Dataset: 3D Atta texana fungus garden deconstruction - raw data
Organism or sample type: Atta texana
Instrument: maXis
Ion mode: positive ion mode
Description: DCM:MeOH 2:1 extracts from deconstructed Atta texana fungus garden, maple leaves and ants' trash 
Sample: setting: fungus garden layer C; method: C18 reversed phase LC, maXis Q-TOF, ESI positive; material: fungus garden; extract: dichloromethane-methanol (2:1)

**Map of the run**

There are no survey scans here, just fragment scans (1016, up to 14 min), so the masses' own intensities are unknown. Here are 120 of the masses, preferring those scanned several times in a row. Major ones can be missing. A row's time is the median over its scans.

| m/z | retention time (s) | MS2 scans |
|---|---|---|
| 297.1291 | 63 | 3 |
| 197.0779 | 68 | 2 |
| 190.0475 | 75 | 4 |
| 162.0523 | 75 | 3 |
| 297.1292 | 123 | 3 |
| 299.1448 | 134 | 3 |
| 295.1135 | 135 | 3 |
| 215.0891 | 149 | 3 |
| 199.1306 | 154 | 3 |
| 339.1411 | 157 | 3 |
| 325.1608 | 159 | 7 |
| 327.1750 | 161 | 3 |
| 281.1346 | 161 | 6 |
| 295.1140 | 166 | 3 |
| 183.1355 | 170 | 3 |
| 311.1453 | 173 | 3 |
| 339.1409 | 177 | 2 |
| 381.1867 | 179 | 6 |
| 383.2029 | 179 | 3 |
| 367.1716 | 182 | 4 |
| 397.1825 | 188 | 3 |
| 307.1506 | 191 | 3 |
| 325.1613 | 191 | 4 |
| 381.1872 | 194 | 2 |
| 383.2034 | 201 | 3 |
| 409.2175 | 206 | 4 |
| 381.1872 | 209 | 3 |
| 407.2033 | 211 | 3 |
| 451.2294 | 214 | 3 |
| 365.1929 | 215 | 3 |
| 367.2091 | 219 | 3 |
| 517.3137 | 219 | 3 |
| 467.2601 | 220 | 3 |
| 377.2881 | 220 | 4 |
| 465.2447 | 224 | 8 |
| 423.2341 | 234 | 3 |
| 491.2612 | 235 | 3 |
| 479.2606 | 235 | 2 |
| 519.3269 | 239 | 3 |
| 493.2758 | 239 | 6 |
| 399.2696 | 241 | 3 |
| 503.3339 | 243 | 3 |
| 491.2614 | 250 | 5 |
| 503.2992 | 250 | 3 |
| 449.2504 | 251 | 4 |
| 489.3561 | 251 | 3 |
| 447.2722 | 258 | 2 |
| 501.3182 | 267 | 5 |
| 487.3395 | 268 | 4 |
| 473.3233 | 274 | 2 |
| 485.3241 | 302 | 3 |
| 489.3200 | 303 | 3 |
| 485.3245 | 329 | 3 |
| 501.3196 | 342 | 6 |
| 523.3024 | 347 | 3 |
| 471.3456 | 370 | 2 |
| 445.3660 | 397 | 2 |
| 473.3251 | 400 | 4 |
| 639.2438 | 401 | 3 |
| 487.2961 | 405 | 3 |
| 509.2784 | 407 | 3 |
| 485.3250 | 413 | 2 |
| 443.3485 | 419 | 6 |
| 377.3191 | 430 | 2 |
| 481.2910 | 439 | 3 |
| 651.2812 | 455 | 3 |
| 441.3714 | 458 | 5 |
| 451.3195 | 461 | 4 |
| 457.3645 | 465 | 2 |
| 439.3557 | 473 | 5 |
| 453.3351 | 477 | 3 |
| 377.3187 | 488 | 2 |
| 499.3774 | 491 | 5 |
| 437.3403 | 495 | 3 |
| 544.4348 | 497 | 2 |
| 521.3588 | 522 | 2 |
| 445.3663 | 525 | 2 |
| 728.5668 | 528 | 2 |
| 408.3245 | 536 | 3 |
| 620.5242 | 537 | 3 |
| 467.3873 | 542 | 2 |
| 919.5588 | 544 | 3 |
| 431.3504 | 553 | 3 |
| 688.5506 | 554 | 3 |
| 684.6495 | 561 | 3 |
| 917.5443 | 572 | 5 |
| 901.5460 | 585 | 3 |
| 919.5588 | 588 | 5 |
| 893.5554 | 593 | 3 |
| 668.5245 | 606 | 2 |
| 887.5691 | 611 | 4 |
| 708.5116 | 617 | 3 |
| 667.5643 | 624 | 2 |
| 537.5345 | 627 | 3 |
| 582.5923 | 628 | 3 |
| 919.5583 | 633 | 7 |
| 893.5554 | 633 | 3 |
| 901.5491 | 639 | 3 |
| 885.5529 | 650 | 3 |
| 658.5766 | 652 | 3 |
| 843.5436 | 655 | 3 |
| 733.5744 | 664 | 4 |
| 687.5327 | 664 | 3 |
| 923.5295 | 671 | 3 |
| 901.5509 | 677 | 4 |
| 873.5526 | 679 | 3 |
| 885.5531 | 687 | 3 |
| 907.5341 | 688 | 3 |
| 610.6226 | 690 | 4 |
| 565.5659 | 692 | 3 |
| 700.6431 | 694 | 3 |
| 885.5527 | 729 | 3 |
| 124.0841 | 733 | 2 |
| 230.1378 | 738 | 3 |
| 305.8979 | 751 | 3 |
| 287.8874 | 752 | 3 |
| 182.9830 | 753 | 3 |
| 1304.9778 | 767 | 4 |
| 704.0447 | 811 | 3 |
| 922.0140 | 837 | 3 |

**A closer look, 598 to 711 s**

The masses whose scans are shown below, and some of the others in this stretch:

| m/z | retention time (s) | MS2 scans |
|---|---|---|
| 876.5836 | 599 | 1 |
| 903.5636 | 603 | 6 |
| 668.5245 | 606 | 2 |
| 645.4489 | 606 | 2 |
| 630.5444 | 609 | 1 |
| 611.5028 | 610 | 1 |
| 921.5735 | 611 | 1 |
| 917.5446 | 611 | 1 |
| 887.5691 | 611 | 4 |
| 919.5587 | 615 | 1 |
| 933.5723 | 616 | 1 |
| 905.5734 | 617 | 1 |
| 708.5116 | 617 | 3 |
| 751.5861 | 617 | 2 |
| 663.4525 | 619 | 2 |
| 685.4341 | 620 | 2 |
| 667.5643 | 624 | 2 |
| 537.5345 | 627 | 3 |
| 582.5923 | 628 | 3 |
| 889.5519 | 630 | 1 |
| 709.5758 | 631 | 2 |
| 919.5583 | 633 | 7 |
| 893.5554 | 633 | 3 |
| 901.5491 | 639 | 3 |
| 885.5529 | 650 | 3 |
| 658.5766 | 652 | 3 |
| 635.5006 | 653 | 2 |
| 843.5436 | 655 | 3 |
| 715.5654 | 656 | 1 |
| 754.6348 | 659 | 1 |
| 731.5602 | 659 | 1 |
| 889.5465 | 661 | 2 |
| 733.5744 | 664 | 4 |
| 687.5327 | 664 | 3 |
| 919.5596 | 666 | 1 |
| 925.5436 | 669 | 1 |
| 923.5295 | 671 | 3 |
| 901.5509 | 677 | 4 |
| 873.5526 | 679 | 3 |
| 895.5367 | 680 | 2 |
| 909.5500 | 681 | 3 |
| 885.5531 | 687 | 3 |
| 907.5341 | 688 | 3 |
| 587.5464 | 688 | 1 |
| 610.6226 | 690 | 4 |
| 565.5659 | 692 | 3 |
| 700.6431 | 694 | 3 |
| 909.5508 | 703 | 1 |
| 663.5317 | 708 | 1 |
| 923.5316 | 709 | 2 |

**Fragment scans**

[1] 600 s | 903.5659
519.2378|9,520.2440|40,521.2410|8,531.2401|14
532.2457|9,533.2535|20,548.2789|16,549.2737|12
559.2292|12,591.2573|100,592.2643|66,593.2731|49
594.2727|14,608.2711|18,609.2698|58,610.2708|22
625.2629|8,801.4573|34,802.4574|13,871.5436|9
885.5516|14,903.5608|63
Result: Likely formula C55H74N4O7 ([M+H]+, ion C55H75N4O7+). (p = 0.80).
Fragment ions: 520.2440 = C29H34N3O6+ | 531.2401 = C33H31N4O3+ | 548.2789 = C36H38NO4+ | 549.2737 = C35H37N2O4+ | 559.2292 = C31H33N3O7+• | 591.2573 = C35H35N4O5+ | 593.2731 = C35H37N4O5+ | 594.2727 = C36H38N2O6+• | 609.2698 = C35H37N4O6+ | 625.2629 = C35H37N4O7+ | 801.4573 = C49H61N4O6+ | 802.4574 = C50H62N2O7+• | 885.5516 = C55H73N4O6+ | 903.5608 = precursor

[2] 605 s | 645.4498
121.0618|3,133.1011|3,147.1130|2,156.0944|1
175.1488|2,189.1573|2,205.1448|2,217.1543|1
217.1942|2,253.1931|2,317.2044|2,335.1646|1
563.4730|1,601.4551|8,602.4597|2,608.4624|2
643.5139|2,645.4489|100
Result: Tentative composition C40H62NaO5+. Another ion of the same compound would help confirm this.

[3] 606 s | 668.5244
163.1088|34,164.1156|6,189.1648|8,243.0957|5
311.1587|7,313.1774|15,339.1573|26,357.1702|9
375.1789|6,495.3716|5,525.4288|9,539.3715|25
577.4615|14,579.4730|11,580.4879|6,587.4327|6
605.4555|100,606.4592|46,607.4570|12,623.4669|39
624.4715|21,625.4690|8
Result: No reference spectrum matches. Formula: undetermined. Precursor loses C2H7N to 623.4669, C3H9NO2 to 577.4615.

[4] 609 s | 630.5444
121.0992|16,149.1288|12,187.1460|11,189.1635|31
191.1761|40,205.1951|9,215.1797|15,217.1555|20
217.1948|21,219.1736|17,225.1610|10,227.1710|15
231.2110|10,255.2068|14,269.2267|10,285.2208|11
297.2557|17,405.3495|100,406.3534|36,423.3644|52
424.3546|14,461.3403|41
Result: Tentative composition C40H72NO4+. A better scan would help confirm this. Much of the strong signal is not assigned to this ion.

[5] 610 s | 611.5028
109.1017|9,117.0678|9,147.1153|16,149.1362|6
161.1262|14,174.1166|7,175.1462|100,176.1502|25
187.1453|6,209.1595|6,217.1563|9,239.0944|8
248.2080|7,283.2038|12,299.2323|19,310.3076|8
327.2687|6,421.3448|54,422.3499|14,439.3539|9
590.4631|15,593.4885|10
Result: Tentative composition C40H67O4+. Much of the strong signal is not assigned to this ion.

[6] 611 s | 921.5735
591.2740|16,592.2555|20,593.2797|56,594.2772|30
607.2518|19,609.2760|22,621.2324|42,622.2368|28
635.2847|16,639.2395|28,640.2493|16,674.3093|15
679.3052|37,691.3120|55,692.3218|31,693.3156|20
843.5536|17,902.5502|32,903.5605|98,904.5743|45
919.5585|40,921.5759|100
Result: Tentative composition C55H77N4O8+. (p = 0.57).
Fragment ions: 591.2740 = C38H39O6+ | 592.2555 = C36H36N2O6+• | 593.2797 = C37H39NO6+• | 607.2518 = C35H35N4O6+ | 621.2324 = C37H35NO8+• | 635.2847 = C37H39N4O6+ | 640.2493 = C35H36N4O8+• | 691.3120 = C42H45NO8+• | 692.3218 = C42H46NO8+ | 693.3156 = C41H45N2O8+ | 902.5502 = C55H74N4O7+• | 903.5605 = C55H75N4O7+ | 904.5743 = C55H76N4O7+• | 921.5759 = precursor

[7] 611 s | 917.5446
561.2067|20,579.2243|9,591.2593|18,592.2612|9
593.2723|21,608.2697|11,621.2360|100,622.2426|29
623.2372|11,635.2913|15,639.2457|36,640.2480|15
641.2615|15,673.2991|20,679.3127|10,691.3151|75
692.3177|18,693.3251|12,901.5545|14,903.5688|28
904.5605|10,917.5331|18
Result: Likely formula C55H72N4O8 ([M+H]+, ion C55H73N4O8+). A better scan would help confirm this. (p = 0.72).
Fragment ions: 579.2243 = C33H31N4O6+ | 591.2593 = C35H35N4O5+ | 621.2360 = C35H33N4O7+ | 622.2426 = C37H36NO8+ | 623.2372 = C36H35N2O8+ | 639.2457 = C35H35N4O8+ | 641.2615 = C35H37N4O8+ | 673.2991 = C40H41N4O6+ | 679.3127 = C39H43N4O7+ | 691.3151 = C40H43N4O7+ | 693.3251 = C40H45N4O7+ | 917.5331 = precursor

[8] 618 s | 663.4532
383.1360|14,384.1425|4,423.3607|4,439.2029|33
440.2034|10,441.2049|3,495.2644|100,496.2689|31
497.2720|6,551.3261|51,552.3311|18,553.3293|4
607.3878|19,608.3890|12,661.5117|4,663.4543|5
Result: [M+H]+, C42H63O4P, CC(C)(C)c1cc(C(C)(C)C)ccc1OP(=O)(Oc1ccc(C(C)(C)C)cc1C(C)(C)C)Oc1ccc(C(C)(C)C)cc1C(C)(C)C, Tris(2,4-di-tert-butylphenyl)phosphate [level 2].
Fragment ions: 439.2029 = C26H32O4P+ | 495.2644 = C30H40O4P+ | 551.3261 = C34H48O4P+ | 607.3878 = C38H56O4P+ | 663.4543 = precursor

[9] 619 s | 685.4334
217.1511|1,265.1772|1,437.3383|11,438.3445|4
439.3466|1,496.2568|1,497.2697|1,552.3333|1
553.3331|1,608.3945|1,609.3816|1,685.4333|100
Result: Appears at about the same time as scan 8, and together they fit one molecule, C42H63O4P, as [M+H]+ there and [M+Na]+ here. The ion is then C42H63NaO4P+.

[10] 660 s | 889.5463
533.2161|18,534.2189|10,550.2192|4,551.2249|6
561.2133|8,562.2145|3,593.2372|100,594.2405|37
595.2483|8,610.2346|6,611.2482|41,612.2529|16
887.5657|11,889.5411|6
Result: Tentative composition C54H73N4O7+. The call may need more than this one scan. (p = 0.58).
Fragment ions: 533.2161 = C32H29N4O4+ | 550.2192 = C34H32NO6+ | 561.2133 = C33H29N4O5+ | 593.2372 = C34H33N4O6+ | 611.2482 = C34H35N4O7+ | 889.5411 = precursor

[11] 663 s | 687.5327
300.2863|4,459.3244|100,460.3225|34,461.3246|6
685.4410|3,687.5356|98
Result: Likely formula C44H72O4 ([M+Na]+, ion C44H72NaO4+). Another ion of the same compound would help confirm this. (p = 0.71).
Fragment ions: 459.3244 = C30H44NaO2+ | 687.5356 = precursor

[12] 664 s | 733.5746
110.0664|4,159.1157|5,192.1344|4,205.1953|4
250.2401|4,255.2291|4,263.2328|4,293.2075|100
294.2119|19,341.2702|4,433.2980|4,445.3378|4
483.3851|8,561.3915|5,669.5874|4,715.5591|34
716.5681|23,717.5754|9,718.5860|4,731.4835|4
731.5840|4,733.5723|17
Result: Tentative composition C46H78NaO5+. (p = 0.68).
Fragment ions: 205.1953 = C15H25+ | 293.2075 = C16H30NaO3+ | 483.3851 = C32H51O3+ | 561.3915 = C35H54NaO4+ | 716.5681 = C46H77NaO4+• | 733.5723 = precursor

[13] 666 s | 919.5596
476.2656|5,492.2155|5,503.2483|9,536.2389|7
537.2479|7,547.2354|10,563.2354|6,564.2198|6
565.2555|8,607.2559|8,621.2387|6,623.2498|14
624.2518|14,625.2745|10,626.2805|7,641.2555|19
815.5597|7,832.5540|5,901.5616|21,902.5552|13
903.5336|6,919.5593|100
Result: Likely formula C55H74N4O8 ([M+H]+, ion C55H75N4O8+). A better scan would help confirm this. (p = 0.74).
Fragment ions: 476.2656 = C26H38NO7+ | 492.2155 = C32H30NO4+ | 536.2389 = C29H34N3O7+ | 547.2354 = C33H31N4O4+ | 563.2354 = C31H35N2O8+ | 564.2198 = C29H32N4O8+• | 607.2559 = C35H35N4O6+ | 623.2498 = C35H35N4O7+ | 625.2745 = C36H39N3O7+• | 832.5540 = C54H74NO6+ | 902.5552 = C55H74N4O7+• | 919.5593 = precursor
Chance of each structure for C55H74N4O8 [M+H]+: 22% C=CC1=C(C)C2=NC1=CC1=NC(=C(CC)C1=CO)C=C1N=C(C(C(=O)O)=C1C)C(C(O)(O)C(C)=O)=C1NC(=C2)C(C)C1CCC(=O)OCC=C(C)CCCC(C)CCCC(C)CCCC(C)C | 3% CCc1c(C=O)c2cc3[nH]c(cc4nc(c5c6nc(cc1[nH]2)C(C)=C6C(=O)C5C(=O)OC)C(CCC(=O)OCC=C(C)CCCC(C)CCCC(C)CCCC(C)C)C4C)c(C)c3C(O)CO (in silico) | 75% none of these

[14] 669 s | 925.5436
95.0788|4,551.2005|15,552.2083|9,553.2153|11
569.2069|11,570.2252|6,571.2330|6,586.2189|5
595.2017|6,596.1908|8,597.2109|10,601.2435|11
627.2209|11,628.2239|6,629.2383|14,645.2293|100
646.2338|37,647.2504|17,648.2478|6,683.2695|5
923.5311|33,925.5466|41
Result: Likely formula C55H74N4O7 ([M+Na]+, ion C55H74N4NaO7+). (p = 0.77). Class: Tetrapyrroles and derivatives. Another ion of the same compound would help confirm this.
Fragment ions: 551.2005 = C30H30N3NaO6+• | 552.2083 = C30H31N3NaO6+ | 553.2153 = C30H32N3NaO6+• | 569.2069 = C34H30N2NaO5+ | 597.2109 = C34H30N4NaO5+ | 627.2209 = C35H32N4NaO6+ | 629.2383 = C35H34N4NaO6+ | 645.2293 = C35H34N4NaO7+ | 683.2695 = C40H40N2NaO7+ | 925.5466 = precursor

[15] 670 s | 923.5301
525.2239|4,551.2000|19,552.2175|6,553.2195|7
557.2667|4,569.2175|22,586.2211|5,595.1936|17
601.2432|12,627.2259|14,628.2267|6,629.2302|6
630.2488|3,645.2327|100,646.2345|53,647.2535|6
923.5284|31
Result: Tentative composition C55H72N4NaO7+. A better scan would help confirm this.

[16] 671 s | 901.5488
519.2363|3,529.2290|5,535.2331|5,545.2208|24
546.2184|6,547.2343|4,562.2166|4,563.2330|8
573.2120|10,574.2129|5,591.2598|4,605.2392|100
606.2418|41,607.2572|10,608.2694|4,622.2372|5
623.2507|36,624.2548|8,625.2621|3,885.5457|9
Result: [M+H]+ of C55H72N4O7; a weak lead is C=Cc1c(C)c2cc3nc(c4c5[nH]c(cc6nc(cc1[nH]2)C(C=O)=C6CC)c(C)c5C(=O)C4(O)C(=O)OC)C(CCC(=O)OCC=C(C)CCCC(C)CCCC(C)CCCC(C)C)C3C or something close to it. (p = 0.51). Class: Tetrapyrroles and derivatives.
Fragment ions: 535.2331 = C32H31N4O4+ | 545.2208 = C35H31NO5+• | 547.2343 = C33H31N4O4+ | 573.2120 = C34H29N4O5+ | 605.2392 = C35H33N4O6+ | 607.2572 = C35H35N4O6+ | 623.2507 = C35H35N4O7+

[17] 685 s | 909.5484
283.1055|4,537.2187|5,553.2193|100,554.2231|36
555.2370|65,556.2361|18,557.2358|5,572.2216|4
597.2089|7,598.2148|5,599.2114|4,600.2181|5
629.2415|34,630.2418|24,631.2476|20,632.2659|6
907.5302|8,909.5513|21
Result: Likely formula C55H74N4O6 ([M+Na]+, ion C55H74N4NaO6+). (p = 0.85). Class: Tetrapyrroles and derivatives. Another ion of the same compound would help confirm this.
Fragment ions: 553.2193 = C33H30N4NaO3+ | 556.2361 = C36H32N2O4+• | 557.2358 = C29H34N4NaO6+ | 597.2089 = C34H30N4NaO5+ | 630.2418 = C35H35N4NaO6+• | 909.5513 = precursor

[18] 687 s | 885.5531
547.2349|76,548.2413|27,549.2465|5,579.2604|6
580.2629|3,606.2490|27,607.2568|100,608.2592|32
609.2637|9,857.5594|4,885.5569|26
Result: Likely formula C55H72N4O6 ([M+H]+, ion C55H73N4O6+). (p = 0.90).
Fragment ions: 547.2349 = C33H31N4O4+ | 548.2413 = C35H34NO5+ | 579.2604 = C34H35N4O5+ | 606.2490 = C35H34N4O6+• | 607.2568 = C35H35N4O6+ | 885.5569 = precursor

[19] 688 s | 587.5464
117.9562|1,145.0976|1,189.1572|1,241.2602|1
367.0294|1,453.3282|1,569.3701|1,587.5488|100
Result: Ion formula C36H72N2NaO2+; adduct and structure open. Another ion of the same compound would help confirm this.

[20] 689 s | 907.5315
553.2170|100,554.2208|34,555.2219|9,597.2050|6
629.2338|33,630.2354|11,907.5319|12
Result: Elutes with scan 18, and the two masses fit one molecule, C55H72N4O6, as [M+H]+ there and [M+Na]+ here. So this ion is probably C55H72N4NaO6+.
Fragment ions: 553.2170 = C30H32N3NaO6+• | 629.2338 = C35H34N4NaO6+ | 907.5319 = precursor
Chance of each structure for C55H72N4O6 [M+Na]+: 13% Pheophytin-b, C=Cc1c(C)c2cc3nc(c4c5[nH]c(cc6nc(cc1[nH]2)C(C=O)=C6CC)c(C)c5C(=O)C4C(=O)OC)C(CCC(=O)OCC=C(C)CCCC(C)CCCC(C)CCCC(C)C)C3C | 87% none of these

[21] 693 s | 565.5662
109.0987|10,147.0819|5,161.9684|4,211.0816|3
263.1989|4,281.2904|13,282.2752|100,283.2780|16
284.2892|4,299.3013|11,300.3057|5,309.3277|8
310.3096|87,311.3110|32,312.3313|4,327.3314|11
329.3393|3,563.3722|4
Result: Ion formula C36H73N2O2+; adduct and structure open. A better scan would help confirm this. Much of the strong signal is not assigned to this ion.

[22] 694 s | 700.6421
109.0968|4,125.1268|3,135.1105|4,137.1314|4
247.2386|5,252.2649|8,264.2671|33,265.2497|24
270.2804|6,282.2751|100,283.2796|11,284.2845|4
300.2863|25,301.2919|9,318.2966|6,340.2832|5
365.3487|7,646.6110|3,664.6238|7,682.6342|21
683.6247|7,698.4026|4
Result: Ion formula C42H86NO6+; adduct and structure open. Much of the strong signal is not assigned to this ion.

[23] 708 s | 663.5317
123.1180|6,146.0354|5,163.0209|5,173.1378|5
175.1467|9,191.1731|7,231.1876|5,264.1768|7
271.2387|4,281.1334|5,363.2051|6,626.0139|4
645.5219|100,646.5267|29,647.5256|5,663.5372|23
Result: Reads as inorganic or metal-containing ion. (p = 0.80)

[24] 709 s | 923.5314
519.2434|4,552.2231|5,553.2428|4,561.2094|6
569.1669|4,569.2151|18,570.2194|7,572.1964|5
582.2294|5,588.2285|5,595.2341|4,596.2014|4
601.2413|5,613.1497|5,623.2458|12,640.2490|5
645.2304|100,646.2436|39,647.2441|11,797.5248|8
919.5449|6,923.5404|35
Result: Likely formula C55H72N4O7 ([M+Na]+, ion C55H72N4NaO7+). A better scan would help confirm this. (p = 0.74).
Fragment ions: 561.2094 = C31H30N4NaO5+ | 569.1669 = C33H26N2NaO6+ | 582.2294 = C38H32NO5+ | 595.2341 = C35H32N4NaO4+ | 596.2014 = C36H31NNaO6+ | 623.2458 = C33H36N4NaO7+

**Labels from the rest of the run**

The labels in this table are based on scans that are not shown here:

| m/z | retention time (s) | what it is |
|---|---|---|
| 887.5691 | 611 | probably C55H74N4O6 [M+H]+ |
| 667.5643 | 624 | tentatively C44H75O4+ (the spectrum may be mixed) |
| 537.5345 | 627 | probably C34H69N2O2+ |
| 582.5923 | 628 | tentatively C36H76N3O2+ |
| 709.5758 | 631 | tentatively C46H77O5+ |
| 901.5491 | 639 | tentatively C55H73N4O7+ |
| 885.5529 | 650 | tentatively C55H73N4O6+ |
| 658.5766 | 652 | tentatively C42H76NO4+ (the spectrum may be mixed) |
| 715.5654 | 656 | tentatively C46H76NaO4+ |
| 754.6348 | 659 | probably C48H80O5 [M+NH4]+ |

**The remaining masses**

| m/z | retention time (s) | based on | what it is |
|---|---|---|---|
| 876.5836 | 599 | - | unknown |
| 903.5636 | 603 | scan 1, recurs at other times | probably C55H74N4O7 [M+H]+ (perhaps background, or a peak's tail) |
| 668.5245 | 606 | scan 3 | unknown |
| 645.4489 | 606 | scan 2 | tentatively C40H62NaO5+ |
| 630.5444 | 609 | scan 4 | tentatively C40H72NO4+ (the spectrum may be mixed) |
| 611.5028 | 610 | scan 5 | tentatively C40H67O4+ (the spectrum may be mixed) |
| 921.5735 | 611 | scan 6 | tentatively C55H77N4O8+ |
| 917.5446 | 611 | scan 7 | probably C55H72N4O8 [M+H]+ |
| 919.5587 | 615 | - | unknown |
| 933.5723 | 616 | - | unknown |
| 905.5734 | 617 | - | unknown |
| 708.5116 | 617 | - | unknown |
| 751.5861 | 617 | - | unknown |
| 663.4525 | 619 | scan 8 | putatively Tris(2,4-di-tert-butylphenyl)phosphate, C42H63O4P [M+H]+, usually a lab contaminant |
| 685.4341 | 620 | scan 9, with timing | probably [M+Na]+ of the molecule that gives 663.4525 (putatively Tris(2,4-di-tert-butylphenyl)phosphate), usually a lab contaminant |
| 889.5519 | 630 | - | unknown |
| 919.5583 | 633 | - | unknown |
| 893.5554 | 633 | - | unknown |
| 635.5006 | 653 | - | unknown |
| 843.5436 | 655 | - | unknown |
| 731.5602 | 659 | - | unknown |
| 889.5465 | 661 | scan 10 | tentatively C54H73N4O7+ |
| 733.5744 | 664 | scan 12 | tentatively C46H78NaO5+ |
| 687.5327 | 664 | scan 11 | probably C44H72O4 [M+Na]+ |
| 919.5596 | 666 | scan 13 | probably C55H74N4O8 [M+H]+ |
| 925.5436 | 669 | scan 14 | probably C55H74N4O7 [M+Na]+ |
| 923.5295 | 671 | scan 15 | tentatively C55H72N4NaO7+ |
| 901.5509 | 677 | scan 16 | tentatively C=Cc1c(C)c2cc3nc(c4c5[nH]c(cc6nc(cc1[nH]2)C(C=O)=C6CC)c(C)c5C(=O)C4(O)C(=O)OC)C(CCC(=O)OCC=C(C)CCCC(C)CCCC(C)CCCC(C)C)C3C or an isomer, C55H72N4O7 [M+H]+ |
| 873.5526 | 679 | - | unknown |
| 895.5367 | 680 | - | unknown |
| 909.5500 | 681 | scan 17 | probably C55H74N4O6 [M+Na]+ |
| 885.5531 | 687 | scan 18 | probably C55H72N4O6 [M+H]+ |
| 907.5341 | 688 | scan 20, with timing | probably [M+Na]+ of the molecule that gives 885.5531 (C55H72N4O6) |
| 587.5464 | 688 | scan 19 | probably C36H72N2NaO2+ |
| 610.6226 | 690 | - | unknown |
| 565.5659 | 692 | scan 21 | probably C36H73N2O2+ (the spectrum may be mixed) |
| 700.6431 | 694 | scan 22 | probably C42H86NO6+ (the spectrum may be mixed) |
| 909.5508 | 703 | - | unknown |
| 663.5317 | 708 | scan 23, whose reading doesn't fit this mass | unknown |
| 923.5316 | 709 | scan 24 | probably C55H72N4O7 [M+Na]+ |

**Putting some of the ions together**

- At 619 s, 2 masses probably come from one molecule, putatively Tris(2,4-di-tert-butylphenyl)phosphate (C42H63O4P), usually a lab contaminant: 663.4525 [M+H]+ and 685.4341 [M+Na]+.
- At 687 s, 2 masses probably come from one molecule, C55H72N4O6: 885.5531 [M+H]+ and 907.5341 [M+Na]+.